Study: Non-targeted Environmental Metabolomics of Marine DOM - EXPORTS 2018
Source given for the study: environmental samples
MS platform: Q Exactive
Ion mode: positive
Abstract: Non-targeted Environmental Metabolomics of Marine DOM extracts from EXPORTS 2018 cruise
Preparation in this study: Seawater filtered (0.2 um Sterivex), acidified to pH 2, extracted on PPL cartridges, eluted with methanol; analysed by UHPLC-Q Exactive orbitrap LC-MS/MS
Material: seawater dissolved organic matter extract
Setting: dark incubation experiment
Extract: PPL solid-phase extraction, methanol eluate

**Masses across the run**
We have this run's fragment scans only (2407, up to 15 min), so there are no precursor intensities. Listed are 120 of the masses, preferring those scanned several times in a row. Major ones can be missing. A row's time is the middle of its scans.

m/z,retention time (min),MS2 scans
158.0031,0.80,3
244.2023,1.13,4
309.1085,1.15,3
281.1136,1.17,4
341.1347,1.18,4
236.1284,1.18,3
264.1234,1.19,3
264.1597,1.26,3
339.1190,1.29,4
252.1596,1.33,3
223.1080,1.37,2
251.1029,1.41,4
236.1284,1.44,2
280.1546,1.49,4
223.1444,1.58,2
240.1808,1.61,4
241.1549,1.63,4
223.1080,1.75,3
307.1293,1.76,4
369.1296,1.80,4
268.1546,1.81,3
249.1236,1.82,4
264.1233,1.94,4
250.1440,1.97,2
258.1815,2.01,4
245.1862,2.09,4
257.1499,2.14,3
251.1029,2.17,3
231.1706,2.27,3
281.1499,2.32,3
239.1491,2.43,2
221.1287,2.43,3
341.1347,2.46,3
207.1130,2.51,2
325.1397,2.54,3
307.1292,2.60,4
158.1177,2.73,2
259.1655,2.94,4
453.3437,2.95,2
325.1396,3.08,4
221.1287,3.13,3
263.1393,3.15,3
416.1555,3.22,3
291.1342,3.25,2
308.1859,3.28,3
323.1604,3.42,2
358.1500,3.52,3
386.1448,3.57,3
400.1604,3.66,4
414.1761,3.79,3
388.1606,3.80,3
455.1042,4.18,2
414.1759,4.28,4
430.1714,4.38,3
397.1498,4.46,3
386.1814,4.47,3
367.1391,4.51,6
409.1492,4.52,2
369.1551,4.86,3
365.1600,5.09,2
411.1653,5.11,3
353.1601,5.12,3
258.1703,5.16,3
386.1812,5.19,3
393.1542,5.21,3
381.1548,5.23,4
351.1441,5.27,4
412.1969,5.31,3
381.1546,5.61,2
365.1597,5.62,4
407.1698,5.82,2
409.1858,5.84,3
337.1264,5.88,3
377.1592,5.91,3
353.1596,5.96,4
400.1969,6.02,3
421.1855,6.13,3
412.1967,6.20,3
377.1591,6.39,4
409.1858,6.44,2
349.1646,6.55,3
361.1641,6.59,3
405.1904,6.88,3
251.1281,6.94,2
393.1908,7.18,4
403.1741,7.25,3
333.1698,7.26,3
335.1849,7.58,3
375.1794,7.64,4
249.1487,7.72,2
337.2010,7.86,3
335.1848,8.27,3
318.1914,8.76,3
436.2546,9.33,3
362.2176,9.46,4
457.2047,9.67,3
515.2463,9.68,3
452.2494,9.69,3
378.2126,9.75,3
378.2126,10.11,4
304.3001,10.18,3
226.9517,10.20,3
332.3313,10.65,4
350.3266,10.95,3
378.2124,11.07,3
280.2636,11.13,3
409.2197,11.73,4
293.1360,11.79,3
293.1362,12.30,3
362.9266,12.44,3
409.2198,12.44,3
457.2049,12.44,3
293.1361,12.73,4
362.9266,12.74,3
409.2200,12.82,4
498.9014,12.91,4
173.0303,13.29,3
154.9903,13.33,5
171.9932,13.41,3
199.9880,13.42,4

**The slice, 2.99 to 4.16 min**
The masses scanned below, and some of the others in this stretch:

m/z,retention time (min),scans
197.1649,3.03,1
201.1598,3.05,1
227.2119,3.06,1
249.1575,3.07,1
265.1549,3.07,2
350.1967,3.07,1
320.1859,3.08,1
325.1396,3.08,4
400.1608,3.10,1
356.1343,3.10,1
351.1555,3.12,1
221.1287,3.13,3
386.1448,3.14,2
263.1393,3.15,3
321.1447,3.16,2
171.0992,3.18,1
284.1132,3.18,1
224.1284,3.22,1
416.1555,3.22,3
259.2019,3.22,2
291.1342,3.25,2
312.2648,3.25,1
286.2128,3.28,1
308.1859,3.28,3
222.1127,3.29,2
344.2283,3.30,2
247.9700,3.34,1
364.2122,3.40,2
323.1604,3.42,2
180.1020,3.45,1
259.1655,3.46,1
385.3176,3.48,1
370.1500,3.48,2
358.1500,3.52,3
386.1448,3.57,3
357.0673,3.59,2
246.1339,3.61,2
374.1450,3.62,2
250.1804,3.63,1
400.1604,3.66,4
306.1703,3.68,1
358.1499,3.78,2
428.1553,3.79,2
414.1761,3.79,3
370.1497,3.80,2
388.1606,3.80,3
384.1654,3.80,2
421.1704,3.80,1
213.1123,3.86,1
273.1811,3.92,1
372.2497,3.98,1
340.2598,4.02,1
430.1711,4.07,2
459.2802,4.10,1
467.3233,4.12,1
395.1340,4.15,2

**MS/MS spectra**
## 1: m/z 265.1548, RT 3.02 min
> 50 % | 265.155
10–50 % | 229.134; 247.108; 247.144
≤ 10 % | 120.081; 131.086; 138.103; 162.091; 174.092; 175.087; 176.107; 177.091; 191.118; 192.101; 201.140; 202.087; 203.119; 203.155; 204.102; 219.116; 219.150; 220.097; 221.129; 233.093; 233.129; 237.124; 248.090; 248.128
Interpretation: Ion formula C14H21N2O3+; adduct and structure open. Confidence 0.99.
Peak formulas, by exact mass:
- 265.155 precursor
- 248.128 C14H18NO3+ (NH3 lost)
- 247.144 C14H19N2O2+ (H2O lost)
- 237.124 C12H17N2O3+ (C2H4 lost)
- 233.129 C13H17N2O2+ (CH4O lost)
- 229.134 C14H17N2O+ (2 H2O lost)
- 221.129 C12H17N2O2+ (C2H4O lost)
- 220.097 C12H14NO3+ (C2H7N lost)
- 219.150 C13H19N2O+ (CH2O2 lost)
- 204.102 C12H14NO2+ (C2H7NO lost)
- 203.155 C13H19N2+ (CH2O3 lost)
- 203.119 C12H15N2O+ (C2H6O2 lost)
- 202.087 C12H12NO2+
- 192.101 C11H14NO2+ (C3H7NO lost)
- 191.118 C11H15N2O+ (C3H6O2 lost)
- 177.091 C11H13O2+ (C3H8N2O lost)
- 176.107 C11H14NO+ (C3H7NO2 lost)
- 175.087 C10H11N2O+ (C4H10O2 lost)
- 174.092 C11H12NO+ (C3H9NO2 lost)
- 131.086 C10H11+
- 120.081 C8H10N+

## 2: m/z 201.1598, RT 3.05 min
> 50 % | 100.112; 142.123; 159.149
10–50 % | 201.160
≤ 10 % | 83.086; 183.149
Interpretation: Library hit: N,n'-diacetyl-1,6-diaminohexane; C10H20N2O2; [M+H]+; CC(=O)NCCCCCCNC(C)=O. (Organic acids and derivatives / Carboxylic acids and derivatives).
Peak formulas, by exact mass:
- 201.160 precursor
- 183.149 C10H19N2O+ (H2O lost)
- 159.149 C8H19N2O+ (C2H2O lost)
- 142.123 C8H16NO+ (C2H5NO lost)
- 100.112 C6H14N+
- 83.086 C6H11+

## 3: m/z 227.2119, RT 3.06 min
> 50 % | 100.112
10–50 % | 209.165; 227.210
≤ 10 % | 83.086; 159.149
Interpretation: Ion C13H27N2O+, likely [M+H]+ of C13H26N2O; structure open. Confidence 0.83.
Peak formulas, by exact mass:
- 227.210 precursor
- 100.112 C6H14N+
- 83.086 C6H11+

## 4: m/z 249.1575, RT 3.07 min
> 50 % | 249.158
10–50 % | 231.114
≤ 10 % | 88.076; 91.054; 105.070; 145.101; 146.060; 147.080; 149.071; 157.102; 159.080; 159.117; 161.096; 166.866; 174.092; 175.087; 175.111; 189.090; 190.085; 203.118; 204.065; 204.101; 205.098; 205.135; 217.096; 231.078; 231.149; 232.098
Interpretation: Ion formula C12H22N2NaO2+; adduct and structure open. Another ion of the same compound would help confirm this.

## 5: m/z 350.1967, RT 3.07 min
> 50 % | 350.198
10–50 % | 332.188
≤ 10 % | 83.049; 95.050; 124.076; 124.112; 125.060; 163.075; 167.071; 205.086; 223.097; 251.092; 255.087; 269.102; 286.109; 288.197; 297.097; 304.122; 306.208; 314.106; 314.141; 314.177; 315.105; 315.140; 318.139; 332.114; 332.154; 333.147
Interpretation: Tentative composition C19H28NO5+.

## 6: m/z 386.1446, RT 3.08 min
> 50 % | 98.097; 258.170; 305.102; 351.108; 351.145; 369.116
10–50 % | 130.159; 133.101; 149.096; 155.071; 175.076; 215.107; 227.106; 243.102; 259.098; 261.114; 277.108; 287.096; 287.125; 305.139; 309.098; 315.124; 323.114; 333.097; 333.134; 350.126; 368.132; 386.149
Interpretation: Ion formula C17H24NO9+; adduct and structure open. Confidence 1.00.
Peak formulas, by exact mass:
- 386.149 precursor
- 351.108 C17H19O8+ (H2O + NH3 lost)
- 333.097 C17H17O7+ (2 H2O + NH3 lost)
- 309.098 C15H17O7+ (C2H7NO2 lost)
- 305.102 C16H17O6+
- 243.102 C15H15O3+
- 227.106 C15H15O2+
- 215.107 C14H15O2+
- 175.076 C11H11O2+
- 155.071 C8H11O3+
- 149.096 C10H13O+
- 133.101 C10H13+

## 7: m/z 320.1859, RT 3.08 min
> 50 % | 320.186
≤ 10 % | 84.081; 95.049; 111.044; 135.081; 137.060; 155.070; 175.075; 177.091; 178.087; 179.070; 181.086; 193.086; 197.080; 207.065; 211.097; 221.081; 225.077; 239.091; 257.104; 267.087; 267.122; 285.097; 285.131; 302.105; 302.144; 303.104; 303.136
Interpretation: Tentative composition C18H26NO4+. A better scan would help confirm this. Confidence 0.80.
Peak formulas, by exact mass:
- 320.186 precursor
- 221.081 C12H13O4+ (C6H13N lost)
- 211.097 C11H15O4+
- 207.065 C11H11O4+
- 197.080 C10H13O4+
- 193.086 C11H13O3+
- 181.086 C10H13O3+
- 179.070 C10H11O3+
- 178.087 C10H12NO2+
- 177.091 C11H13O2+
- 175.075 C11H11O2+
- 155.070 C8H11O3+
- 137.060 C8H9O2+
- 135.081 C9H11O+
- 111.044 C6H7O2+
- 95.049 C6H7O+
- 84.081 C5H10N+

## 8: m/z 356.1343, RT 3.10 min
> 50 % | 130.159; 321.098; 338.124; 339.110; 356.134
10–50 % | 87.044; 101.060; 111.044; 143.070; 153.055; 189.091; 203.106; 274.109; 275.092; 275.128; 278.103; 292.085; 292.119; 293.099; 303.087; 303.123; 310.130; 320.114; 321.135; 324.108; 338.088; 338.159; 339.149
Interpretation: Tentative composition C16H22NO8+. Confidence 0.64.
Peak formulas, by exact mass:
- 356.134 precursor
- 338.124 C16H20NO7+ (H2O lost)
- 324.108 C15H18NO7+ (CH4O lost)
- 320.114 C16H18NO6+ (2 H2O lost)
- 310.130 C15H20NO6+ (CH2O2 lost)
- 303.087 C16H15O6+ (2 H2O + NH3 lost)
- 278.103 C14H16NO5+ (C2H6O3 lost)
- 275.092 C15H15O5+
- 203.106 C13H15O2+
- 189.091 C12H13O2+
- 153.055 C8H9O3+
- 143.070 C7H11O3+
- 111.044 C6H7O2+
- 101.060 C5H9O2+
- 87.044 C4H7O2+

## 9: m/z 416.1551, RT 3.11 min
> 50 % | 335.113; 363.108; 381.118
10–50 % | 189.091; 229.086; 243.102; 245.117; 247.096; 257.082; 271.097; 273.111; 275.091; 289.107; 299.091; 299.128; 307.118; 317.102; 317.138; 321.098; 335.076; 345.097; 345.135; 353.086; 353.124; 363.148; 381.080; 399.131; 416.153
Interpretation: Ion C18H26NO10+, likely [M+NH4]+ of C18H22O10; structure open. Confidence 0.96.
Peak formulas, by exact mass:
- 416.153 precursor
- 381.118 C18H21O9+ (H2O + NH3 lost)
- 363.108 C18H19O8+ (2 H2O + NH3 lost)
- 353.124 C17H21O8+ (CH5NO2 lost)
- 345.097 C18H17O7+
- 335.113 C17H19O7+
- 335.076 C16H15O8+
- 321.098 C16H17O7+
- 317.102 C17H17O6+
- 307.118 C16H19O6+
- 299.091 C17H15O5+
- 289.107 C16H17O5+
- 275.091 C15H15O5+
- 271.097 C16H15O4+
- 257.082 C15H13O4+
- 247.096 C14H15O4+
- 245.117 C15H17O3+
- 243.102 C15H15O3+
- 189.091 C12H13O2+

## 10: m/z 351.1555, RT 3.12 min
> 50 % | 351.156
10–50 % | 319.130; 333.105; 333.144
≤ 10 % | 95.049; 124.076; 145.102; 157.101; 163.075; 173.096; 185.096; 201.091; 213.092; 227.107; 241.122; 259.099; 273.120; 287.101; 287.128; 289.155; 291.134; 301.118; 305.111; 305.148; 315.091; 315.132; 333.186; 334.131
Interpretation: Tentative composition C17H23N2O6+. Confidence 0.85.
Peak formulas, by exact mass:
- 351.156 precursor
- 333.144 C17H21N2O5+ (H2O lost)
- 319.130 C16H19N2O5+ (CH4O lost)
- 301.118 C16H17N2O4+
- 291.134 C15H19N2O4+ (C2H4O2 lost)
- 289.155 C16H21N2O3+ (CH2O3 lost)
- 241.122 C16H17O2+
- 227.107 C15H15O2+
- 213.092 C14H13O2+
- 201.091 C13H13O2+
- 185.096 C13H13O+
- 173.096 C12H13O+
- 163.075 C10H11O2+
- 157.101 C12H13+
- 145.102 C11H13+
- 124.076 C7H10NO+
- 95.049 C6H7O+

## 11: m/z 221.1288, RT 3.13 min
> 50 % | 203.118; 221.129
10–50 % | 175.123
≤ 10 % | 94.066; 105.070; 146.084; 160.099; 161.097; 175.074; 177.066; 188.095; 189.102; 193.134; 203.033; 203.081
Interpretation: Ion C12H17N2O2+, likely [M+H]+ of C12H16N2O2; structure open. Confidence 0.75.
Peak formulas, by exact mass:
- 221.129 precursor
- 203.118 C12H15N2O+ (H2O lost)
- 193.134 C11H17N2O+ (CO lost)
- 189.102 C11H13N2O+ (CH4O lost)
- 175.123 C11H15N2+ (CH2O2 lost)

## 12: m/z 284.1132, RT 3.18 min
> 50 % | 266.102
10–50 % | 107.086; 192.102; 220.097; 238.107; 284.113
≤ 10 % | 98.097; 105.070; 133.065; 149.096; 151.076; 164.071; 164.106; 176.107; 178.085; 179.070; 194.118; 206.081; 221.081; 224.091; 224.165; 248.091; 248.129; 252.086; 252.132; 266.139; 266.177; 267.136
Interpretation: Ion C13H18NO6+, likely [M+H]+ of C13H17NO6; structure open. Confidence 0.94.
Peak formulas, by exact mass:
- 284.113 precursor
- 266.102 C13H16NO5+ (H2O lost)
- 252.086 C12H14NO5+ (CH4O lost)
- 248.091 C13H14NO4+ (2 H2O lost)
- 238.107 C12H16NO4+ (CH2O2 lost)
- 221.081 C12H13O4+ (CH5NO2 lost)
- 220.097 C12H14NO3+ (CH2O2 + H2O lost)
- 206.081 C11H12NO3+ (C2H6O3 lost)
- 192.102 C11H14NO2+ (C2H4O4 lost)
- 178.085 C10H12NO2+
- 151.076 C9H11O2+
- 133.065 C9H9O+
- 107.086 C8H11+
- 98.097 C6H12N+

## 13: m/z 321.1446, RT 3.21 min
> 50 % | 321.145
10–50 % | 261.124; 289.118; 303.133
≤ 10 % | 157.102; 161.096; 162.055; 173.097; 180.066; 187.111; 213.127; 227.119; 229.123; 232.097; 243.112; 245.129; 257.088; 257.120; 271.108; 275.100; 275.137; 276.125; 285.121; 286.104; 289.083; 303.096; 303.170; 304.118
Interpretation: Ion formula C16H21N2O5+; adduct and structure open. Confidence 0.96.
Peak formulas, by exact mass:
- 321.145 precursor
- 304.118 C16H18NO5+ (NH3 lost)
- 303.133 C16H19N2O4+ (H2O lost)
- 289.118 C15H17N2O4+ (CH4O lost)
- 271.108 C15H15N2O3+
- 261.124 C14H17N2O3+ (C2H4O2 lost)
- 245.129 C14H17N2O2+ (C2H4O3 lost)
- 243.112 C14H15N2O2+ (C2H6O3 lost)
- 232.097 C13H14NO3+ (C3H7NO2 lost)
- 229.123 C15H17O2+ (CH4N2O3 lost)
- 227.119 C14H15N2O+ (C2H6O4 lost)
- 213.127 C15H17O+
- 187.111 C13H15O+
- 180.066 C9H10NO3+
- 173.097 C12H13O+
- 162.055 C9H8NO2+
- 161.096 C11H13O+
- 157.102 C12H13+

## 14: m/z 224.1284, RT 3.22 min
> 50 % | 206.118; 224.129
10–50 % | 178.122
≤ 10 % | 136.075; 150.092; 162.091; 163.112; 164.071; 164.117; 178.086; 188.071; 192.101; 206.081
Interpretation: Ion formula C12H18NO3+; adduct and structure open. Confidence 1.00. Likely class: Carboxylic acids and derivatives.
Peak formulas, by exact mass:
- 224.129 precursor
- 206.118 C12H16NO2+ (H2O lost)
- 178.122 C11H16NO+ (CH2O2 lost)
- 178.086 C10H12NO2+ (C2H6O lost)

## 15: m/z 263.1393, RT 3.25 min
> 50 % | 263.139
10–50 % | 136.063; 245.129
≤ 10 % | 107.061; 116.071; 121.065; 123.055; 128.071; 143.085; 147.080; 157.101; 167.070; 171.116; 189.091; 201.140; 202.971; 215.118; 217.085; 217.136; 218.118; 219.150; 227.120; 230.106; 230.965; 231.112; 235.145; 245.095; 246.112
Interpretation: Ion formula C14H19N2O3+; adduct and structure open. Confidence 0.99.
Peak formulas, by exact mass:
- 263.139 precursor
- 246.112 C14H16NO3+ (NH3 lost)
- 245.129 C14H17N2O2+ (H2O lost)
- 231.112 C13H15N2O2+ (CH4O lost)
- 219.150 C13H19N2O+ (CO2 lost)
- 218.118 C13H16NO2+ (CH3NO lost)
- 136.063 C7H8N2O+•
- 128.071 C6H10NO2+
- 123.055 C6H7N2O+
- 116.071 C5H10NO2+
- 107.061 C6H7N2+

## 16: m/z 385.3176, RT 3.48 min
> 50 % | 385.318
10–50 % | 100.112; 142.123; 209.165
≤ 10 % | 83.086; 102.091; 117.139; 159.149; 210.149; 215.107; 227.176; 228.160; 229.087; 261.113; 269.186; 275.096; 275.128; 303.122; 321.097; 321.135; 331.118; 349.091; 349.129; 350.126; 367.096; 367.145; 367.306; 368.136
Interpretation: Ion C20H41N4O3+, likely [M+H]+ of C20H40N4O3; structure open. Confidence 0.96. Likely class: Carboxylic acids and derivatives.
Ranked candidates for C20H40N4O3 [M+H]+:
- CC(=O)NCCCCCCNC(=O)CCCCC(=O)NCCCCCCN (in silico) (0.19)
- something else (0.81)
Peak formulas, by exact mass:
- 385.318 precursor
- 367.306 C20H39N4O2+ (H2O lost)
- 269.186 C14H25N2O3+
- 228.160 C12H22NO3+
- 227.176 C12H23N2O2+
- 210.149 C12H20NO2+
- 209.165 C12H21N2O+
- 159.149 C8H19N2O+
- 142.123 C8H16NO+
- 100.112 C6H14N+
- 83.086 C6H11+

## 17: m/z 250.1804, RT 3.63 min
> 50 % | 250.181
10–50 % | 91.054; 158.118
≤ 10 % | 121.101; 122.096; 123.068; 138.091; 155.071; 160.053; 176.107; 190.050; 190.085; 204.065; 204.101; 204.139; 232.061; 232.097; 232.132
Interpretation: Ion C15H24NO2+, likely [M]+ of C15H24NO2; structure open. Confidence 0.87.
Ranked candidates:
- C[N+](C)(CCCCCC(=O)O)Cc1ccccc1 as [M]+ (in silico) (0.21)
- 8-(benzylamino)octanoic acid, O=C(O)CCCCCCCNCc1ccccc1 as [M+H]+ (0.03)
- something else (0.76)
Peak formulas, by exact mass:
- 250.181 precursor
- 158.118 C8H16NO2+ (C7H8 lost)
- 91.054 C7H7+

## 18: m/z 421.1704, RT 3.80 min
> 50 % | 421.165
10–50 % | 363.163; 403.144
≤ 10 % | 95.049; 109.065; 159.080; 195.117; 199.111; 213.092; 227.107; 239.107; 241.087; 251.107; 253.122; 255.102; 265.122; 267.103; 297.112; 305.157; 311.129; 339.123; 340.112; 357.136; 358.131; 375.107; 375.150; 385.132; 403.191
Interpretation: Fragments with one fitting formula: 109.065 C7H9O+, 95.049 C6H7O+.

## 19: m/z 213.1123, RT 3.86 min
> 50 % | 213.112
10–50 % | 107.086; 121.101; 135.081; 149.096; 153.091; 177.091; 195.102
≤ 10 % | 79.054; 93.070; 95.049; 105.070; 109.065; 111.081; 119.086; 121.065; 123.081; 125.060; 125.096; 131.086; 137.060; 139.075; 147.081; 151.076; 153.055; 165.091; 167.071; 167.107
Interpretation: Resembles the [M+H]+ spectrum of 7,8-dihydroxy-3,5,7-trimethyl-8,8a-dihydro-1H-isochromen-6(7H)-one (CC1=CC2=C(C)C(=O)C(C)(O)C(O)C2CO1, m/z 225.1121); the precursor differs by -C. That gives C11H16O4 ([M+H]+). The formula is firmer than the structure.
Peak formulas, by exact mass:
- 213.112 precursor
- 195.102 C11H15O3+ (H2O lost)
- 177.091 C11H13O2+ (2 H2O lost)
- 167.107 C10H15O2+ (CH2O2 lost)
- 165.091 C10H13O2+ (CH4O2 lost)
- 153.091 C9H13O2+ (C2H4O2 lost)
- 151.076 C9H11O2+ (C2H6O2 lost)
- 149.096 C10H13O+ (CH2O2 + H2O lost)
- 147.081 C10H11O+
- 137.060 C8H9O2+ (C3H8O2 lost)
- 135.081 C9H11O+ (C2H6O3 lost)
- 131.086 C10H11+
- 125.096 C8H13O+ (C3H4O3 lost)
- 121.101 C9H13+ (C2H4O4 lost)
- 121.065 C8H9O+ (C3H8O3 lost)
- 119.086 C9H11+ (C2H6O4 lost)
- 111.081 C7H11O+
- 109.065 C7H9O+
- 107.086 C8H11+
- 105.070 C8H9+
- 95.049 C6H7O+
- 93.070 C7H9+
- 79.054 C6H7+

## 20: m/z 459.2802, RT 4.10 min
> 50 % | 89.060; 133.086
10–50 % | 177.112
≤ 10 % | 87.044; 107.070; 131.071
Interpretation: Ion formula C20H43O11+; adduct and structure open. Confidence 0.99. Likely class: Organooxygen compounds. May be an in-source fragment.
Peak formulas, by exact mass:
- 177.112 C8H17O4+
- 133.086 C6H13O3+
- 89.060 C4H9O2+
- 87.044 C4H7O2+

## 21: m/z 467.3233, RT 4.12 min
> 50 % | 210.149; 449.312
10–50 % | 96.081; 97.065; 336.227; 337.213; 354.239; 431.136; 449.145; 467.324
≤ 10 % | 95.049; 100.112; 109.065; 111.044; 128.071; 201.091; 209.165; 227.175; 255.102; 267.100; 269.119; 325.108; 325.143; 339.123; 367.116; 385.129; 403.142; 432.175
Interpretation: Ion C24H43N4O5+, likely [M+H]+ of C24H42N4O5; structure open. Confidence 0.83. Likely class: Lactams.
Peak formulas, by exact mass:
- 467.324 precursor
- 449.312 C24H41N4O4+ (H2O lost)
- 354.239 C18H32N3O4+
- 337.213 C18H29N2O4+
- 255.102 C16H15O3+
- 227.175 C12H23N2O2+
- 210.149 C12H20NO2+
- 209.165 C12H21N2O+
- 201.091 C13H13O2+
- 128.071 C6H10NO2+
- 111.044 C6H7O2+
- 109.065 C7H9O+
- 100.112 C6H14N+
- 97.065 C6H9O+
- 96.081 C6H10N+
- 95.049 C6H7O+

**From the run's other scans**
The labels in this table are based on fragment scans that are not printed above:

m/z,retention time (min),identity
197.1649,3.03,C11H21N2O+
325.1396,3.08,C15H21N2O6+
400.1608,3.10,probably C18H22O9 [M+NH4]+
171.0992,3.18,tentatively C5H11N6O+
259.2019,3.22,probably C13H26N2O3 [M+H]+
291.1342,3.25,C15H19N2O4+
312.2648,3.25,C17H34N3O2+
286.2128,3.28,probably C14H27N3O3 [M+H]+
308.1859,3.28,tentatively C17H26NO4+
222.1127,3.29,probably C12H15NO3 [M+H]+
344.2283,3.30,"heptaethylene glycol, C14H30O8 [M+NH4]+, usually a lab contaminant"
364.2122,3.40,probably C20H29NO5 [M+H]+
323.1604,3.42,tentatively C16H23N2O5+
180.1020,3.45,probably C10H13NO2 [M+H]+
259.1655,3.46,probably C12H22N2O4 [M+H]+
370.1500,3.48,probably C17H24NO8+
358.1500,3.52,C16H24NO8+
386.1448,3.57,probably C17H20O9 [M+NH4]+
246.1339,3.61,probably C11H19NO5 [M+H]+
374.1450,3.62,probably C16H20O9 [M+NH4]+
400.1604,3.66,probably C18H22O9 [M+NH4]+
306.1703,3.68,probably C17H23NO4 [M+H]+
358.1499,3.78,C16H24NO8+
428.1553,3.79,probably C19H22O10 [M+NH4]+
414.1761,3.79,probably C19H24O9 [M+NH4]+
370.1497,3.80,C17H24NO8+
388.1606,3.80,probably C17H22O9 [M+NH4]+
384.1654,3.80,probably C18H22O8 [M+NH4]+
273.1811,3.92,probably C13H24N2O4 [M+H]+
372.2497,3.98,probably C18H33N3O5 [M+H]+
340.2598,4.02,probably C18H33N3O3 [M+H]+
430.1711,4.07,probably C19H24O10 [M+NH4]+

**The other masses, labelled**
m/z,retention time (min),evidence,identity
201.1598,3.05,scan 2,"putatively N,n'-diacetyl-1,6-diaminohexane, C10H20N2O2 [M+H]+"
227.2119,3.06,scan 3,probably C13H26N2O [M+H]+
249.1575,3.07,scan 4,probably C12H22N2NaO2+
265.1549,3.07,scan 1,C14H21N2O3+
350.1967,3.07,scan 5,tentatively C19H28NO5+
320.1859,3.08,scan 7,tentatively C18H26NO4+
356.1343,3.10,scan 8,tentatively C16H22NO8+
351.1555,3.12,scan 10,tentatively C17H23N2O6+
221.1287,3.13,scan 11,probably C12H16N2O2 [M+H]+
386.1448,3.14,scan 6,C17H24NO9+
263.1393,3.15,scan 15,C14H19N2O3+
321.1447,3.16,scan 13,C16H21N2O5+
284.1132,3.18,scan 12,probably C13H17NO6 [M+H]+
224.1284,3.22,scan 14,C12H18NO3+
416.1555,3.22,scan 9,probably C18H22O10 [M+NH4]+
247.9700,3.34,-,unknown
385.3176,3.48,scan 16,probably C20H40N4O3 [M+H]+
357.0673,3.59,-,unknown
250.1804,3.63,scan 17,probably C15H24NO2 [M]+
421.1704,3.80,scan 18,unknown
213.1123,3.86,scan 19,probably C11H16O4 [M+H]+
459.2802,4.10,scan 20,"C20H43O11+, in a PEG-type series, so probably a contaminant"
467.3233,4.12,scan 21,probably C24H42N4O5 [M+H]+
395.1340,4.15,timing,probably [M+H-H2O]+ of the molecule that gives 430.1711 (C19H24O10)

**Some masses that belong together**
- At 4.07 min, 2 masses probably come from one molecule, C19H24O10: 430.1711 [M+NH4]+ and 395.1340 [M+H-H2O]+.